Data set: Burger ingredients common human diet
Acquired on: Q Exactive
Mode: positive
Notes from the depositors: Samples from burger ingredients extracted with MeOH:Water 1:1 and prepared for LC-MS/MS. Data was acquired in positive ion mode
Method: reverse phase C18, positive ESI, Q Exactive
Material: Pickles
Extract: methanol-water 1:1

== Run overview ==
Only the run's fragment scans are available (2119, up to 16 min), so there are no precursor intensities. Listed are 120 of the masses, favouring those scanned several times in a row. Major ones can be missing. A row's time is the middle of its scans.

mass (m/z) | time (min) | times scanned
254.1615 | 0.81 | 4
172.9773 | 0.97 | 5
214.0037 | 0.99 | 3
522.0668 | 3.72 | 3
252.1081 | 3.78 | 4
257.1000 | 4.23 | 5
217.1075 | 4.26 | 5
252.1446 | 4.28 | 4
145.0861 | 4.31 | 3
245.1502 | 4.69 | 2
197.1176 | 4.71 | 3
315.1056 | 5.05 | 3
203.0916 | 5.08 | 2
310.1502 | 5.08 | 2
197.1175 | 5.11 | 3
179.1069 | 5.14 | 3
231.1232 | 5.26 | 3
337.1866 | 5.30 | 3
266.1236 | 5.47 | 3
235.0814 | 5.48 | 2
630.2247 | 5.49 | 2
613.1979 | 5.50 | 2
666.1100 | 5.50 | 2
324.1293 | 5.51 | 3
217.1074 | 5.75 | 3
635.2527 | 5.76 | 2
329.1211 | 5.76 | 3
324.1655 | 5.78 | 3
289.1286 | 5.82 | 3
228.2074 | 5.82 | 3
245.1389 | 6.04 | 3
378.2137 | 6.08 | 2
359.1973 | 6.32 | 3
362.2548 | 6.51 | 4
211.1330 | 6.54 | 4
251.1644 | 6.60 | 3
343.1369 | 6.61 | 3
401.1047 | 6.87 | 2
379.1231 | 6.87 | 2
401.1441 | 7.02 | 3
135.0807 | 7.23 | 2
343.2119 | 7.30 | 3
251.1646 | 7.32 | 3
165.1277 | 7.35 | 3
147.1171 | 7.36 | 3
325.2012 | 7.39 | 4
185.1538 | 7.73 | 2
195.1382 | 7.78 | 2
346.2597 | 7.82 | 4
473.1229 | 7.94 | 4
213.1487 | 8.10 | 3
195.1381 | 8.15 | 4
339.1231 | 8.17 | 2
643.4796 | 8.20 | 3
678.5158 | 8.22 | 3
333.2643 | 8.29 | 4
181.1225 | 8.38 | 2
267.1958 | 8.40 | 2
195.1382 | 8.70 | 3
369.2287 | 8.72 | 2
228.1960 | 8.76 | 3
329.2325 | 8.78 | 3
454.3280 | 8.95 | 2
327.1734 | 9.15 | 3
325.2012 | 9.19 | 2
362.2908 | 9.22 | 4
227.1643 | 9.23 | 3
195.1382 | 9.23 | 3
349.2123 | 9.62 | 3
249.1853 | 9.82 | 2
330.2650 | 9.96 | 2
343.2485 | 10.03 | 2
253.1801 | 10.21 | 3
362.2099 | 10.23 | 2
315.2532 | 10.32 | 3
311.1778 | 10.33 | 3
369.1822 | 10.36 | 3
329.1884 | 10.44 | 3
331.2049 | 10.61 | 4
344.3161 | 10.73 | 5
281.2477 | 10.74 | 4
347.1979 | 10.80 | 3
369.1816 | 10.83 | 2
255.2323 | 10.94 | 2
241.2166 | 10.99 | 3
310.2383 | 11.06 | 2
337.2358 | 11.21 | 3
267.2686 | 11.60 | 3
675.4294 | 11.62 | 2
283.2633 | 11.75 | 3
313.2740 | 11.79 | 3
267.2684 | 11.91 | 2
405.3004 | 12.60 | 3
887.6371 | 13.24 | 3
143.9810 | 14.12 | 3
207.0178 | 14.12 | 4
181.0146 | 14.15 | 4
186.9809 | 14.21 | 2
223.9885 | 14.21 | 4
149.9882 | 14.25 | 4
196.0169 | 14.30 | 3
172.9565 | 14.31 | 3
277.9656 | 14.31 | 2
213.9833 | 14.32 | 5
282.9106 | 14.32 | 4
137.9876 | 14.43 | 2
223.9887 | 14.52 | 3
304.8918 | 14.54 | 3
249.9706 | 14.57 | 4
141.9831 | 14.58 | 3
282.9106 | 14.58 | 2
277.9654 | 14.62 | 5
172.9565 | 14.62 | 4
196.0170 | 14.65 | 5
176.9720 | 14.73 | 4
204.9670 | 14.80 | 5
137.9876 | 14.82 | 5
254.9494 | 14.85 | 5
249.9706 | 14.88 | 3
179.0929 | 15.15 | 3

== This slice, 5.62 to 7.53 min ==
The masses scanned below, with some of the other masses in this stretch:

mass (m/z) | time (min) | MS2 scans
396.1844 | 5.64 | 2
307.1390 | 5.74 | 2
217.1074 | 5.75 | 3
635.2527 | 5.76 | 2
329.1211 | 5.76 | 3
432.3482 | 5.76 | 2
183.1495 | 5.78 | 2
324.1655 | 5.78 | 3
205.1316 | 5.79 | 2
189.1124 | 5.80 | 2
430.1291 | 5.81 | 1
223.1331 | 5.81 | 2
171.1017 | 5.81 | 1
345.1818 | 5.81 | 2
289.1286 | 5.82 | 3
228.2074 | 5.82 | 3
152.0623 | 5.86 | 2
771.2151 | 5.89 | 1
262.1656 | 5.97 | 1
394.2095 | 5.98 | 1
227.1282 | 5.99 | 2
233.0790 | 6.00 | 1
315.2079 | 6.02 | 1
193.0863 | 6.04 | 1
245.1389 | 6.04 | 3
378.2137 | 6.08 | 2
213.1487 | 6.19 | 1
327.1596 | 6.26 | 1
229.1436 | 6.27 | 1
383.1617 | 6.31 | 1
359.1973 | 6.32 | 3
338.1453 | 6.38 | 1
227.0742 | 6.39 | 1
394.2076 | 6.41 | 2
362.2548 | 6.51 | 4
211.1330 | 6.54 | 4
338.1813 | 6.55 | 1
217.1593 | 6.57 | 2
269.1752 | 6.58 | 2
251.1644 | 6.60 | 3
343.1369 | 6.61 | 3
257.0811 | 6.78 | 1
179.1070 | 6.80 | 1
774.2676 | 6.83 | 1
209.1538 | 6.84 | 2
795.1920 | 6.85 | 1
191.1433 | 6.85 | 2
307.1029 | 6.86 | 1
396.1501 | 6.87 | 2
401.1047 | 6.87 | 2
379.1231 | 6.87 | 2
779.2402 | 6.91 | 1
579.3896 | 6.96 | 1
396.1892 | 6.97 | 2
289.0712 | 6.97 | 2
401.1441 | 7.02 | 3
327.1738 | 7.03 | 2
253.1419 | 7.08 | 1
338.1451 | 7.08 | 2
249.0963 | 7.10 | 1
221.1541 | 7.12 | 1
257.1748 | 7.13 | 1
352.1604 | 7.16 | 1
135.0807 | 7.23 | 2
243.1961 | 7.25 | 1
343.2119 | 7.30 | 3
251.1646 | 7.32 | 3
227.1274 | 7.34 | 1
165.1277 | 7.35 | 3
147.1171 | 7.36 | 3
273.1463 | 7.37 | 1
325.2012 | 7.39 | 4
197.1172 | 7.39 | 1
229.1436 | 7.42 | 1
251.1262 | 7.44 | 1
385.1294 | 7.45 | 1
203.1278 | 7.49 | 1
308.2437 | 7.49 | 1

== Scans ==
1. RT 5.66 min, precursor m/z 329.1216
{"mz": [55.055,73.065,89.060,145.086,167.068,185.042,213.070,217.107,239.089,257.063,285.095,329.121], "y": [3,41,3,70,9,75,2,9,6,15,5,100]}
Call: Likely formula C13H22O8 ([M+Na]+, ion C13H22NaO8+).
Peaks:
  329.121 precursor
  285.095 C11H18NaO7+ (loss of C2H4O)
  257.063 C9H14NaO7+ (loss of C4H8O)
  239.089 C10H16NaO5+ (loss of C3H6O3)
  217.107 C10H17O5+
  185.042 C6H10NaO5+
  167.068 C7H12NaO3+
  145.086 C7H13O3+
  89.060 C4H9O2+
  73.065 C4H9O+

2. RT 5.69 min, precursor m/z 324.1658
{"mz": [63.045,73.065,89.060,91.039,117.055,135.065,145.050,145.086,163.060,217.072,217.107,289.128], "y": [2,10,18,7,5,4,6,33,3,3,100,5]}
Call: Elutes with scan 1, and the two masses fit one molecule, C13H22O8, as [M+Na]+ there and [M+NH4]+ here. That would make the ion C13H26NO8+.
Peaks:
  289.128 C13H21O7+ (loss of H2O + NH3)
  217.107 C10H17O5+
  145.086 C7H13O3+
  145.050 C6H9O4+
  117.055 C5H9O3+
  91.039 C3H7O3+
  89.060 C4H9O2+
  73.065 C4H9O+

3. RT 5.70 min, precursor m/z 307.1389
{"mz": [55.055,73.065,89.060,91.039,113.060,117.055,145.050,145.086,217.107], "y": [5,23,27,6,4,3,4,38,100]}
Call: Elutes with scan 1, and together they fit one molecule, C13H22O8, as [M+Na]+ there and [M+H]+ here. So this ion is probably C13H23O8+.
Peaks:
  217.107 C10H17O5+ (loss of C3H6O3)
  145.086 C7H13O3+
  91.039 C3H7O3+
  89.060 C4H9O2+
  73.065 C4H9O+
  55.055 C4H7+

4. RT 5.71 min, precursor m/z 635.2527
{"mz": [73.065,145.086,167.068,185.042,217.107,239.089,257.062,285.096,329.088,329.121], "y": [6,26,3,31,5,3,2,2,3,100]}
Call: Appears at about the same time as scan 1, and together they fit one molecule, C13H22O8, as [M+Na]+ there and [2M+Na]+ here. The ion is then C26H44NaO16+.
Peaks:
  329.121 C13H22NaO8+
  217.107 C10H17O5+
  185.042 C6H10NaO5+
  145.086 C7H13O3+
  73.065 C4H9O+

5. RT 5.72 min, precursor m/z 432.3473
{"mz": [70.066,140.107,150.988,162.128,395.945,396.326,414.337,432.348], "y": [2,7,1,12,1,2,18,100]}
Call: Likely formula C27H45NO3 ([M+H]+, ion C27H46NO3+).
Peaks:
  432.348 precursor
  414.337 C27H44NO2+ (loss of H2O)
  396.326 C27H42NO+ (loss of 2 H2O)
  162.128 C11H16N+
  140.107 C8H14NO+
  70.066 C4H8N+
Structure candidates for C27H45NO3 [M+H]+, most likely first:
  Peimine, CC1CCC2N(C1)CC1C3CC4C(CC(O)C5CC(O)CCC54C)C3CCC1C2(C)O, p=39%
  CC1CCC2C(C)C3CC(O)C4C(CC5C4CC(O)C4CC(O)CCC45C)C3CN2C1, p=4%
  CC1CCC(C(C)(O)C2C(O)CC3C4CCC5CC(O)CCC5(C)C4CCC32C)=NC1 (in silico), p=3%
  other, p=54%

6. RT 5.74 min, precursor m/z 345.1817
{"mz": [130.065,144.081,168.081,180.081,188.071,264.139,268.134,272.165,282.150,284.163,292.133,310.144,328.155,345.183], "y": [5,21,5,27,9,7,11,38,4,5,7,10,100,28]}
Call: Likely formula C19H24N2O4 ([M+H]+, ion C19H25N2O4+).
Peaks:
  345.183 precursor
  328.155 C19H22NO4+ (loss of NH3)
  310.144 C19H20NO3+ (loss of H2O + NH3)
  292.133 C19H18NO2+ (loss of 2 H2O + NH3)
  272.165 C17H22NO2+ (loss of C2H3NO2)
  268.134 C17H18NO2+ (loss of C2H7NO2)
  264.139 C18H18NO+
  188.071 C11H10NO2+
  180.081 C13H10N+
  168.081 C12H10N+
  144.081 C10H10N+
  130.065 C9H8N+
Structure candidates for C19H24N2O4 [M+H]+, most likely first:
  O=C(O)CCCCCCC1NC(C(=O)O)Cc2c1[nH]c1ccccc21 (in silico), p=14%
  other, p=86%

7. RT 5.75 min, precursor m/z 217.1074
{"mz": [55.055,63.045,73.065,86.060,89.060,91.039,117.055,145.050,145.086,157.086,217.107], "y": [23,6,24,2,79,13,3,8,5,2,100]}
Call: Precursor ion composition C10H17O5+; no structure assigned.
Peaks:
  217.107 precursor
  145.086 C7H13O3+ (loss of C3H4O2)
  145.050 C6H9O4+ (loss of C4H8O)
  91.039 C3H7O3+
  89.060 C4H9O2+
  73.065 C4H9O+
  63.045 C2H7O2+
  55.055 C4H7+

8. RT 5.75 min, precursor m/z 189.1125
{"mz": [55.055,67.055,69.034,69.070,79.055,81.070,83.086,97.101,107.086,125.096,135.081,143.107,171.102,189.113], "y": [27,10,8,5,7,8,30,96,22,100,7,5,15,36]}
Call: Level 2: Azelaic acid | C9H16O4 | [M+H]+ | O=C(O)CCCCCCCC(=O)O Shorthand FA 9:1;O2.
Peaks:
  189.113 precursor
  171.102 C9H15O3+ (loss of H2O)
  143.107 C8H15O2+ (loss of CH2O2)
  135.081 C9H11O+ (loss of 3 H2O)
  125.096 C8H13O+ (loss of CH2O2 + H2O)
  107.086 C8H11+
  97.101 C7H13+ (loss of C2H4O4)
  83.086 C6H11+
  81.070 C6H9+
  79.055 C6H7+
  69.070 C5H9+
  69.034 C4H5O+
  67.055 C5H7+
  55.055 C4H7+

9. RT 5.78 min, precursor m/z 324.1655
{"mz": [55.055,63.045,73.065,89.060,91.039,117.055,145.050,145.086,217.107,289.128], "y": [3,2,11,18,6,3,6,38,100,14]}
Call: Appears at about the same time as scan 1, and together they fit one molecule, C13H22O8, as [M+Na]+ there and [M+NH4]+ here. That would make the ion C13H26NO8+.
Peaks:
  289.128 C13H21O7+ (loss of H2O + NH3)
  217.107 C10H17O5+
  145.086 C7H13O3+
  145.050 C6H9O4+
  91.039 C3H7O3+
  89.060 C4H9O2+
  73.065 C4H9O+

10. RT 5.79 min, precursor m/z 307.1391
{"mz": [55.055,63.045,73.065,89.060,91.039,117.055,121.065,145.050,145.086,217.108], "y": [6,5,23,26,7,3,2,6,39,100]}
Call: Comes out with scan 1, and together they fit one molecule, C13H22O8, as [M+Na]+ there and [M+H]+ here. That would make the ion C13H23O8+.
Peaks:
  217.108 C10H17O5+ (loss of C3H6O3)
  145.086 C7H13O3+
  145.050 C6H9O4+
  91.039 C3H7O3+
  89.060 C4H9O2+
  73.065 C4H9O+
  63.045 C2H7O2+
  55.055 C4H7+

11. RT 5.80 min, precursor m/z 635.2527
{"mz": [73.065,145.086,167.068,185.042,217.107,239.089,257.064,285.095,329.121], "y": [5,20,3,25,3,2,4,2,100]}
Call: Comes out with scan 1, and together they fit one molecule, C13H22O8, as [M+Na]+ there and [2M+Na]+ here. The ion is then C26H44NaO16+.
Peaks:
  329.121 C13H22NaO8+
  257.064 C9H14NaO7+
  185.042 C6H10NaO5+
  145.086 C7H13O3+
  73.065 C4H9O+

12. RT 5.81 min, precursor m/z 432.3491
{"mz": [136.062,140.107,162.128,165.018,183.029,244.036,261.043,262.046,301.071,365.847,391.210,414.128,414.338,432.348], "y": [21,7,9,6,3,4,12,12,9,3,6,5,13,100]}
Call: Best ion formula, uncertain: C27H46NO3+.

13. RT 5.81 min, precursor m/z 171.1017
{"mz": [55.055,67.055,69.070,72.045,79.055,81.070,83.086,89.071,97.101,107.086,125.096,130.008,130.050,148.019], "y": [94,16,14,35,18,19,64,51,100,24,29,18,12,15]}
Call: Appears at about the same time as scan 8, and together they fit one molecule, C9H16O4, as [M+H]+ there and [M+H-H2O]+ here. The ion is then C9H15O3+.
Peaks:
  125.096 C8H13O+ (loss of CH2O2)
  107.086 C8H11+ (loss of CH2O2 + H2O)
  97.101 C7H13+ (loss of C2H2O3)
  83.086 C6H11+ (loss of C3H4O3)
  81.070 C6H9+ (loss of C3H6O3)
  79.055 C6H7+ (loss of C3H8O3)
  69.070 C5H9+
  67.055 C5H7+
  55.055 C4H7+

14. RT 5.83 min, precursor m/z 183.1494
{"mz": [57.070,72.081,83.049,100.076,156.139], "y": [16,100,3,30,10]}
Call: The ion is C10H19N2O+.
Peaks:
  156.139 C9H18NO+ (loss of HCN)
  100.076 C5H10NO+ (loss of C5H9N)
  72.081 C4H10N+
  57.070 C4H9+

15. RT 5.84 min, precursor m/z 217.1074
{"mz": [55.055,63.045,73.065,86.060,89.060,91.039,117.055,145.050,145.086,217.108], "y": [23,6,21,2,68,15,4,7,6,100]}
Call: The ion is best explained as C10H17O5+.
Peaks:
  217.108 precursor
  145.086 C7H13O3+ (loss of C3H4O2)
  145.050 C6H9O4+ (loss of C4H8O)
  117.055 C5H9O3+
  91.039 C3H7O3+
  89.060 C4H9O2+
  73.065 C4H9O+
  63.045 C2H7O2+
  55.055 C4H7+

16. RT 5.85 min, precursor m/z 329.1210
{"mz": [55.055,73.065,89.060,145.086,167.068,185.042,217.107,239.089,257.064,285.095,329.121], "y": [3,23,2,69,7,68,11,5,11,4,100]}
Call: Likely formula C13H22O8 ([M+Na]+, ion C13H22NaO8+).
Peaks:
  329.121 precursor
  285.095 C11H18NaO7+ (loss of C2H4O)
  257.064 C9H14NaO7+ (loss of C4H8O)
  239.089 C10H16NaO5+ (loss of C3H6O3)
  217.107 C10H17O5+
  185.042 C6H10NaO5+
  167.068 C7H12NaO3+
  145.086 C7H13O3+
  73.065 C4H9O+
  55.055 C4H7+

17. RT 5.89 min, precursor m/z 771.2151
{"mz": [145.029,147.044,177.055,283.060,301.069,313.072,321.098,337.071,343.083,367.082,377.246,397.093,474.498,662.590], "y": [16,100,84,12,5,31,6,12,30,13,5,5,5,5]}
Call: The ion is C37H39O18+.
Peaks:
  397.093 C21H17O8+
  367.082 C20H15O7+
  337.071 C19H13O6+
  321.098 C16H17O7+
  313.072 C17H13O6+
  283.060 C16H11O5+
  177.055 C10H9O3+
  147.044 C9H7O2+
  145.029 C9H5O2+

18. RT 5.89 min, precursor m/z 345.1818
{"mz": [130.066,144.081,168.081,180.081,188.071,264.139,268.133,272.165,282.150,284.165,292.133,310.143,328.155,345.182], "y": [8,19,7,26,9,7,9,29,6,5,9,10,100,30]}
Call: Likely formula C19H24N2O4 ([M+H]+, ion C19H25N2O4+).
Peaks:
  345.182 precursor
  328.155 C19H22NO4+ (loss of NH3)
  292.133 C19H18NO2+ (loss of 2 H2O + NH3)
  284.165 C18H22NO2+ (loss of CH3NO2)
  282.150 C18H20NO2+ (loss of CH5NO2)
  272.165 C17H22NO2+ (loss of C2H3NO2)
  268.133 C17H18NO2+ (loss of C2H7NO2)
  264.139 C18H18NO+
  188.071 C11H10NO2+
  180.081 C13H10N+
  168.081 C12H10N+
  144.081 C10H10N+
  130.066 C9H8N+
Structure candidates for C19H24N2O4 [M+H]+, most likely first:
  O=C(O)CCCCCCC1NC(C(=O)O)Cc2c1[nH]c1ccccc21 (in silico), p=14%
  other, p=86%

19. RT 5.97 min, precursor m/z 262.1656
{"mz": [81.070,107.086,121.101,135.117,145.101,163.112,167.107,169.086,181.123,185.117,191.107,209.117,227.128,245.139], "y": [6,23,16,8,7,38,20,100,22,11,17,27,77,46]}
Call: Likely formula C12H20O5 ([M+NH4]+, ion C12H24NO5+).
Peaks:
  245.139 C12H21O5+ (loss of NH3)
  227.128 C12H19O4+ (loss of H2O + NH3)
  209.117 C12H17O3+ (loss of 2 H2O + NH3)
  191.107 C12H15O2+
  185.117 C10H17O3+ (loss of C2H7NO2)
  181.123 C11H17O2+
  169.086 C9H13O3+
  167.107 C10H15O2+
  163.112 C11H15O+
  145.101 C11H13+
  107.086 C8H11+
  81.070 C6H9+

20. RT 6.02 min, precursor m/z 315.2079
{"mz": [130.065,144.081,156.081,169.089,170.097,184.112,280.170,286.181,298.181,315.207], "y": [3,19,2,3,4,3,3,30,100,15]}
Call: Likely formula C19H26N2O2 ([M+H]+, ion C19H27N2O2+).
Peaks:
  315.207 precursor
  298.181 C19H24NO2+ (loss of NH3)
  286.181 C18H24NO2+ (loss of CH3N)
  144.081 C10H10N+
Structure candidates for C19H26N2O2 [M+H]+, most likely first:
  O=C(O)CCCCCCCC1NCCc2c1[nH]c1ccccc21 (in silico), p=17%
  other, p=83%

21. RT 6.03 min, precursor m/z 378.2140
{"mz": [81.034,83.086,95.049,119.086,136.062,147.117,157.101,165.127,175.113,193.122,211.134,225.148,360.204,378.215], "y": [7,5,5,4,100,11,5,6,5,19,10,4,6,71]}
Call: Likely formula C18H27N5O4 ([M+H]+, ion C18H28N5O4+).
Peaks:
  378.215 precursor
  360.204 C18H26N5O3+ (loss of H2O)
  211.134 C12H19O3+
  193.122 C12H17O2+
  175.113 C12H15O+
  165.127 C11H17O+
  157.101 C12H13+
  147.117 C11H15+
  136.062 C5H6N5+
  95.049 C6H7O+
  83.086 C6H11+
  81.034 C5H5O+

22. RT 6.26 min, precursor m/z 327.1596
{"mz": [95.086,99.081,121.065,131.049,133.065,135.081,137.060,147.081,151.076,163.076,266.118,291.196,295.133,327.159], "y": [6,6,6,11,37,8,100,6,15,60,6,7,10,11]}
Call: The ion is C20H23O4+.
Peaks:
  327.159 precursor
  295.133 C19H19O3+ (loss of CH4O)
  163.076 C10H11O2+
  151.076 C9H11O2+
  147.081 C10H11O+
  137.060 C8H9O2+
  135.081 C9H11O+
  133.065 C9H9O+
  131.049 C9H7O+
  121.065 C8H9O+
  99.081 C6H11O+
  95.086 C7H11+

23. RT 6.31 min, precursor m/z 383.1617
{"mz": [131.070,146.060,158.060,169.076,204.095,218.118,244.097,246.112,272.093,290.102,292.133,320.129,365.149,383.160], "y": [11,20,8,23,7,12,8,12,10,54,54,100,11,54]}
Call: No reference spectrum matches. Formula candidates: C21H23N2O5+ 0.34. By mass alone: 131.070 C6H11O3+.

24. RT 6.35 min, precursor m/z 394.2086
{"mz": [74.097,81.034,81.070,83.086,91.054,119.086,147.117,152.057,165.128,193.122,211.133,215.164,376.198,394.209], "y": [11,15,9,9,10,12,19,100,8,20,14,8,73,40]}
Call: Best ion formula, uncertain: C18H28N5O5+.
Peaks:
  394.209 precursor
  376.198 C18H26N5O4+ (loss of H2O)
  215.164 C12H23O3+
  211.133 C12H19O3+
  193.122 C12H17O2+
  165.128 C11H17O+
  152.057 C5H6N5O+
  147.117 C11H15+
  119.086 C9H11+
  91.054 C7H7+
  83.086 C6H11+
  81.070 C6H9+
  81.034 C5H5O+
  74.097 C4H12N+

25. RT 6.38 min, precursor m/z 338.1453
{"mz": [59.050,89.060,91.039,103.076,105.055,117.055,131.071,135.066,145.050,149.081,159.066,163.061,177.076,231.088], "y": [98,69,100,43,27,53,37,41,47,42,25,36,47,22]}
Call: Likely formula C13H20O9 ([M+NH4]+, ion C13H24NO9+).
Peaks:
  231.088 C10H15O6+
  177.076 C7H13O5+
  163.061 C6H11O5+
  159.066 C7H11O4+
  149.081 C6H13O4+
  145.050 C6H9O4+
  135.066 C5H11O4+
  131.071 C6H11O3+
  117.055 C5H9O3+
  105.055 C4H9O3+
  103.076 C5H11O2+
  91.039 C3H7O3+
  89.060 C4H9O2+
  59.050 C3H7O+
Structure candidates for C13H20O9 [M+NH4]+, most likely first:
  COC(C)C(=O)OC(C)C(=O)OC(C)C(=O)OC(C)C(=O)O, p=23%
  COC(=O)C(C)OC(=O)C(C)OC(=O)C(C)OC(=O)C(C)O (in silico), p=13%
  CC(O)CC(=O)OC(C)C(=O)OC(C)C(=O)OC(C)C(=O)O, p=4%
  other, p=60%

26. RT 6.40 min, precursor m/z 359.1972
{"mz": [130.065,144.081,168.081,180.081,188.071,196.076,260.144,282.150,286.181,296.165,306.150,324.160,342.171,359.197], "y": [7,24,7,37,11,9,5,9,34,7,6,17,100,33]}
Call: Likely formula C20H26N2O4 ([M+H]+, ion C20H27N2O4+).
Peaks:
  359.197 precursor
  342.171 C20H24NO4+ (loss of NH3)
  324.160 C20H22NO3+ (loss of H2O + NH3)
  306.150 C20H20NO2+ (loss of 2 H2O + NH3)
  296.165 C19H22NO2+ (loss of CH5NO2)
  286.181 C18H24NO2+ (loss of C2H3NO2)
  282.150 C18H20NO2+ (loss of C2H7NO2)
  260.144 C19H18N+
  196.076 C13H10NO+
  188.071 C11H10NO2+
  180.081 C13H10N+
  168.081 C12H10N+
  144.081 C10H10N+
  130.065 C9H8N+
Structure candidates for C20H26N2O4 [M+H]+, most likely first:
  O=C(O)CCCCCCCC1NC(C(=O)O)Cc2c1[nH]c1ccccc21 (in silico), p=17%
  other, p=83%

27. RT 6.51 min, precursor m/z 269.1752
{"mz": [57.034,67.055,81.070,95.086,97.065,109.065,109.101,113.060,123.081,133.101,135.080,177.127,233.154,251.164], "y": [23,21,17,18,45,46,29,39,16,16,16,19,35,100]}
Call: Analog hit: FA 18:2;O3 | [M+H-H2O]+ | delta -42.0470 | -C3H6. Ion formula C15H25O4+. Treat the relationship as a lead only.
Peaks:
  251.164 C15H23O3+ (loss of H2O)
  233.154 C15H21O2+ (loss of 2 H2O)
  177.127 C12H17O+ (loss of C3H8O3)
  135.080 C9H11O+
  123.081 C8H11O+
  109.101 C8H13+
  109.065 C7H9O+
  97.065 C6H9O+
  95.086 C7H11+
  81.070 C6H9+
  67.055 C5H7+

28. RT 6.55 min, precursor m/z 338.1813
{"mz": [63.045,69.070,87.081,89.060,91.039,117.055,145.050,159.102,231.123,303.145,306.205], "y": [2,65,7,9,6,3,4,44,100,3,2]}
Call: Likely formula C14H24O8 ([M+NH4]+, ion C14H28NO8+). Likely class: Peptidomimetics.
Peaks:
  231.123 C11H19O5+
  159.102 C8H15O3+
  91.039 C3H7O3+
  89.060 C4H9O2+
  87.081 C5H11O+
  69.070 C5H9+

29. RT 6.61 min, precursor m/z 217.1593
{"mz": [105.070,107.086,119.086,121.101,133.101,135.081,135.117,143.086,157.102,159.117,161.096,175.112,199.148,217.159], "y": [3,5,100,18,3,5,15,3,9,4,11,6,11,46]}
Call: The ion is C15H21O+.
Peaks:
  217.159 precursor
  199.148 C15H19+ (loss of H2O)
  175.112 C12H15O+ (loss of C3H6)
  161.096 C11H13O+ (loss of C4H8)
  157.102 C12H13+ (loss of C3H8O)
  135.081 C9H11O+ (loss of C6H10)
  119.086 C9H11+ (loss of C6H10O)
  107.086 C8H11+

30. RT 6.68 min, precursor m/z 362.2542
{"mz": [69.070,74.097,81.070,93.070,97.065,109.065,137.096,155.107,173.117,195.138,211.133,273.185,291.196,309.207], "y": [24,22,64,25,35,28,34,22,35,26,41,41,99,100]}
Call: The ion is C18H36NO6+.
Peaks:
  309.207 C18H29O4+ (loss of 2 H2O + NH3)
  291.196 C18H27O3+
  273.185 C18H25O2+
  195.138 C12H19O2+
  173.117 C9H17O3+
  155.107 C9H15O2+
  137.096 C9H13O+
  109.065 C7H9O+
  97.065 C6H9O+
  93.070 C7H9+
  81.070 C6H9+
  69.070 C5H9+

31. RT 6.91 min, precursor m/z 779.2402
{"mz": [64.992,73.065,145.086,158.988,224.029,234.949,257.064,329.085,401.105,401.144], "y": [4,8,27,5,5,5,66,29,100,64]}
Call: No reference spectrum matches. No formula scored well. By mass alone: 145.086 C7H13O3+, 73.065 C4H9O+.

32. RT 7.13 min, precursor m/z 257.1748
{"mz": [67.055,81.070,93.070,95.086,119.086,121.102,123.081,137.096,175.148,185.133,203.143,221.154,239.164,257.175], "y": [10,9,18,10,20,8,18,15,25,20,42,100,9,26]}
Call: Tentatively the lipid FA 14:2;O2 (C14H24O4, [M+H]+).
Peaks:
  257.175 precursor
  239.164 C14H23O3+ (loss of H2O)
  221.154 C14H21O2+ (loss of 2 H2O)
  203.143 C14H19O+ (loss of 3 H2O)
  185.133 C14H17+
  175.148 C13H19+
  137.096 C9H13O+
  123.081 C8H11O+
  119.086 C9H11+
  95.086 C7H11+
  93.070 C7H9+
  81.070 C6H9+
  67.055 C5H7+

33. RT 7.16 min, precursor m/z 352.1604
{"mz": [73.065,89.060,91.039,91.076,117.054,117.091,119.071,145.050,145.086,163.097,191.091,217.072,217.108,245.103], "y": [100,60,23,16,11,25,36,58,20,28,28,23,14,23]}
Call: Likely formula C14H22O9 ([M+NH4]+, ion C14H26NO9+).
Peaks:
  245.103 C11H17O6+
  217.108 C10H17O5+
  217.072 C9H13O6+
  191.091 C8H15O5+
  163.097 C7H15O4+
  145.086 C7H13O3+
  145.050 C6H9O4+
  119.071 C5H11O3+
  117.091 C6H13O2+
  117.054 C5H9O3+
  91.076 C4H11O2+
  91.039 C3H7O3+
  89.060 C4H9O2+
  73.065 C4H9O+
Structure candidates for C14H22O9 [M+NH4]+, most likely first:
  CCOC(=O)C(C)OC(=O)C(C)OC(=O)C(C)OC(=O)C(C)O, p=28%
  CCOC(C)C(=O)OC(C)C(=O)OC(C)C(=O)OC(C)C(=O)O (in silico), p=6%
  other, p=66%

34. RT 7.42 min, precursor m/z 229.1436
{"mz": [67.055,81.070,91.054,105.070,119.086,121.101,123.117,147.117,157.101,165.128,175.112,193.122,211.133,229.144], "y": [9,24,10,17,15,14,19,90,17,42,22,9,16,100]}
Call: [M+H]+ of C12H20O4. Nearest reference: FA 12:2;O2; the fit is partial.
Peaks:
  229.144 precursor
  193.122 C12H17O2+ (loss of 2 H2O)
  175.112 C12H15O+ (loss of 3 H2O)
  165.128 C11H17O+ (loss of CH2O2 + H2O)
  157.101 C12H13+
  147.117 C11H15+
  123.117 C9H15+
  119.086 C9H11+
  105.070 C8H9+
  91.054 C7H7+
  81.070 C6H9+
  67.055 C5H7+

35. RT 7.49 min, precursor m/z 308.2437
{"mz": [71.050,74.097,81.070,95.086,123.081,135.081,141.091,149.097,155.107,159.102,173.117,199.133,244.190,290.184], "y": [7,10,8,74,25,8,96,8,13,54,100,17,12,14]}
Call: Likely formula C15H30O5 ([M+NH4]+, ion C15H34NO5+). A better scan would help confirm this.
Peaks:
  244.190 C13H26NO3+
  159.102 C8H15O3+
  155.107 C9H15O2+
  149.097 C10H13O+
  141.091 C8H13O2+
  135.081 C9H11O+
  123.081 C8H11O+
  95.086 C7H11+
  81.070 C6H9+
  71.050 C4H7O+
Structure candidates for C15H30O5 [M+NH4]+, most likely first:
  C=CCOCC(C)OCC(C)OCC(C)OCC(C)O, p=36%
  2-[2-[2-(2-prop-2-enoxypropoxy)propoxy]propoxy]propan-1-ol, C=CCOC(C)COC(C)COC(C)COC(C)CO, p=8%
  CC1COC(C)COC(C)COC(C)COC(C)CO1 (in silico), p=3%
  other, p=53%

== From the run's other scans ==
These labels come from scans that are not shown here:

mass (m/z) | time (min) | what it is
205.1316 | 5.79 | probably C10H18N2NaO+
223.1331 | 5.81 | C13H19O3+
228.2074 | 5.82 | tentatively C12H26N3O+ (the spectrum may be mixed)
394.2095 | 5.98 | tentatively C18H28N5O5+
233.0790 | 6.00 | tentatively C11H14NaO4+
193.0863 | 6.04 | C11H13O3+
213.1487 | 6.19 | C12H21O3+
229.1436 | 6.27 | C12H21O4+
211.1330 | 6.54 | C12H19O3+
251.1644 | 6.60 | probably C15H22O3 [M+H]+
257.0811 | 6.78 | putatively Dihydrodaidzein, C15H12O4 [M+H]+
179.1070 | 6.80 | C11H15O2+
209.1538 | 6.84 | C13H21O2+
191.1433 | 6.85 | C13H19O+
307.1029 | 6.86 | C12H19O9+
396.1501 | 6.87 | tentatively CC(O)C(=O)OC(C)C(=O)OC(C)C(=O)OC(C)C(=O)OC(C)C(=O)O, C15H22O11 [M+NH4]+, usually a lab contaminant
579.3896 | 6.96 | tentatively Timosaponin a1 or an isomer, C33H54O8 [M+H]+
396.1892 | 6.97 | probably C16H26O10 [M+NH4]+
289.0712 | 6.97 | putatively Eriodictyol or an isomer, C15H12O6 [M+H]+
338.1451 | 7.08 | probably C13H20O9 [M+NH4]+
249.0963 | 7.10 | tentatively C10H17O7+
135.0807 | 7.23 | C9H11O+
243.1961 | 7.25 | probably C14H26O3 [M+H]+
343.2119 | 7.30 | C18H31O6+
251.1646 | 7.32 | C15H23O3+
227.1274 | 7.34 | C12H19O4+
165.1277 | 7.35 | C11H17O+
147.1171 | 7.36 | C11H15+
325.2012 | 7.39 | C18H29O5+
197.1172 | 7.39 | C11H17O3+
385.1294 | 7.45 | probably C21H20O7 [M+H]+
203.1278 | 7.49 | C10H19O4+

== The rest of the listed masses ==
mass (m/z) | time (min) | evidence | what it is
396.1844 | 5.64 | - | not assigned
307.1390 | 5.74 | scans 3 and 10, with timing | probably [M+H]+ of the molecule that gives 324.1655 (C13H22O8)
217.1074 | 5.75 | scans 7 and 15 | C10H17O5+
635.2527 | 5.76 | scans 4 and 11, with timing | probably [2M+Na]+ of the molecule that gives 324.1655 (C13H22O8)
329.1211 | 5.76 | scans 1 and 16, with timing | probably [M+Na]+ of the molecule that gives 324.1655 (C13H22O8)
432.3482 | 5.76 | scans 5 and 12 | probably C27H45NO3 [M+H]+
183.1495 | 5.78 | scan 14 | C10H19N2O+
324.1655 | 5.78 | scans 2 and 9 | probably C13H22O8 [M+NH4]+
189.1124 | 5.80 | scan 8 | putatively Azelaic acid, C9H16O4 [M+H]+
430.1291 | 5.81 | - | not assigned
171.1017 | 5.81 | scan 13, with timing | probably [M+H-H2O]+ of the molecule that gives 189.1124 (putatively Azelaic acid)
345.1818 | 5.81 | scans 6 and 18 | probably C19H24N2O4 [M+H]+
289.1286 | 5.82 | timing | probably [M+H-H2O]+ of the molecule that gives 324.1655 (C13H22O8)
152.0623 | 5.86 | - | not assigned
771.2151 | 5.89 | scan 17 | C37H39O18+
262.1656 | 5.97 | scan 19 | probably C12H20O5 [M+NH4]+
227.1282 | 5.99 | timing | probably [M+H-H2O]+ of the molecule that gives 262.1656 (C12H20O5)
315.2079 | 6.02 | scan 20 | probably C19H26N2O2 [M+H]+
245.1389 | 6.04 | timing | probably [M+H]+ of the molecule that gives 262.1656 (C12H20O5)
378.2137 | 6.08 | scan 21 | probably C18H27N5O4 [M+H]+
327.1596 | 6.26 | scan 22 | C20H23O4+
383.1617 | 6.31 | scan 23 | not assigned
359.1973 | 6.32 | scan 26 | probably C20H26N2O4 [M+H]+
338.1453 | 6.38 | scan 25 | probably C13H20O9 [M+NH4]+
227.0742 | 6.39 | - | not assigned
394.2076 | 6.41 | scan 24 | tentatively C18H28N5O5+
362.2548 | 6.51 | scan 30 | C18H36NO6+
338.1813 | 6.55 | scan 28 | probably C14H24O8 [M+NH4]+
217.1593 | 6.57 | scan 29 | C15H21O+
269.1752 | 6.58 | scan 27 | C15H25O4+
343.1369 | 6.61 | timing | probably [M+Na]+ of the molecule that gives 338.1813 (C14H24O8)
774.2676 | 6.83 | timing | probably [2M+NH4]+ of the molecule that gives 396.1501 (C15H22O11), usually a lab contaminant
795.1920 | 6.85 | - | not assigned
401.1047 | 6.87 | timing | probably [M+Na]+ of the molecule that gives 396.1501 (C15H22O11), usually a lab contaminant
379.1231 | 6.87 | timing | probably [M+H]+ of the molecule that gives 396.1501 (C15H22O11), usually a lab contaminant
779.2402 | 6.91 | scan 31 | not assigned
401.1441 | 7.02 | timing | probably [M+Na]+ of the molecule that gives 396.1892 (C16H26O10)
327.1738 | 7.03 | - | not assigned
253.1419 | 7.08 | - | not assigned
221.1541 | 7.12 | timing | probably [M+H-2H2O]+ of the molecule that gives 257.1748 (tentatively FA 14:2;O2)
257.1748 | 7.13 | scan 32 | tentatively FA 14:2;O2, C14H24O4 [M+H]+
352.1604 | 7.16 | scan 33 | probably C14H22O9 [M+NH4]+
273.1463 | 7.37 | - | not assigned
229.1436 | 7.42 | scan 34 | tentatively FA 12:2;O2 or an isomer, C12H20O4 [M+H]+
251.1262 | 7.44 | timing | probably [M+Na]+ of the molecule that gives 229.1436 (tentatively FA 12:2;O2 or an isomer)
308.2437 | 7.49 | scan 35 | probably C15H30O5 [M+NH4]+

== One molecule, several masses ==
- At 5.78 min, 5 masses probably come from one molecule, C13H22O8: 324.1655 [M+NH4]+, 307.1390 [M+H]+, 329.1211 [M+Na]+, 289.1286 [M+H-H2O]+ and 635.2527 [2M+Na]+.
- At 5.80 min, 2 masses probably come from one molecule, putatively Azelaic acid (C9H16O4): 189.1124 [M+H]+ and 171.1017 [M+H-H2O]+.
- At 5.97 min, 3 masses probably come from one molecule, C12H20O5: 262.1656 [M+NH4]+, 245.1389 [M+H]+ and 227.1282 [M+H-H2O]+.
- At 6.55 min, 2 masses probably come from one molecule, C14H24O8: 338.1813 [M+NH4]+ and 343.1369 [M+Na]+.
- At 6.87 min, 4 masses probably come from one molecule, tentatively CC(O)C(=O)OC(C)C(=O)OC(C)C(=O)OC(C)C(=O)OC(C)C(=O)O (C15H22O11), usually a lab contaminant: 396.1501 [M+NH4]+, 379.1231 [M+H]+, 401.1047 [M+Na]+ and 774.2676 [2M+NH4]+.
- At 6.97 min, 2 masses probably come from one molecule, C16H26O10: 396.1892 [M+NH4]+ and 401.1441 [M+Na]+.
- At 7.13 min, 2 masses probably come from one molecule, tentatively FA 14:2;O2 (C14H24O4): 257.1748 [M+H]+ and 221.1541 [M+H-2H2O]+.
- At 7.42 min, 2 masses probably come from one molecule, tentatively FA 12:2;O2 or an isomer (C12H20O4): 229.1436 [M+H]+ and 251.1262 [M+Na]+.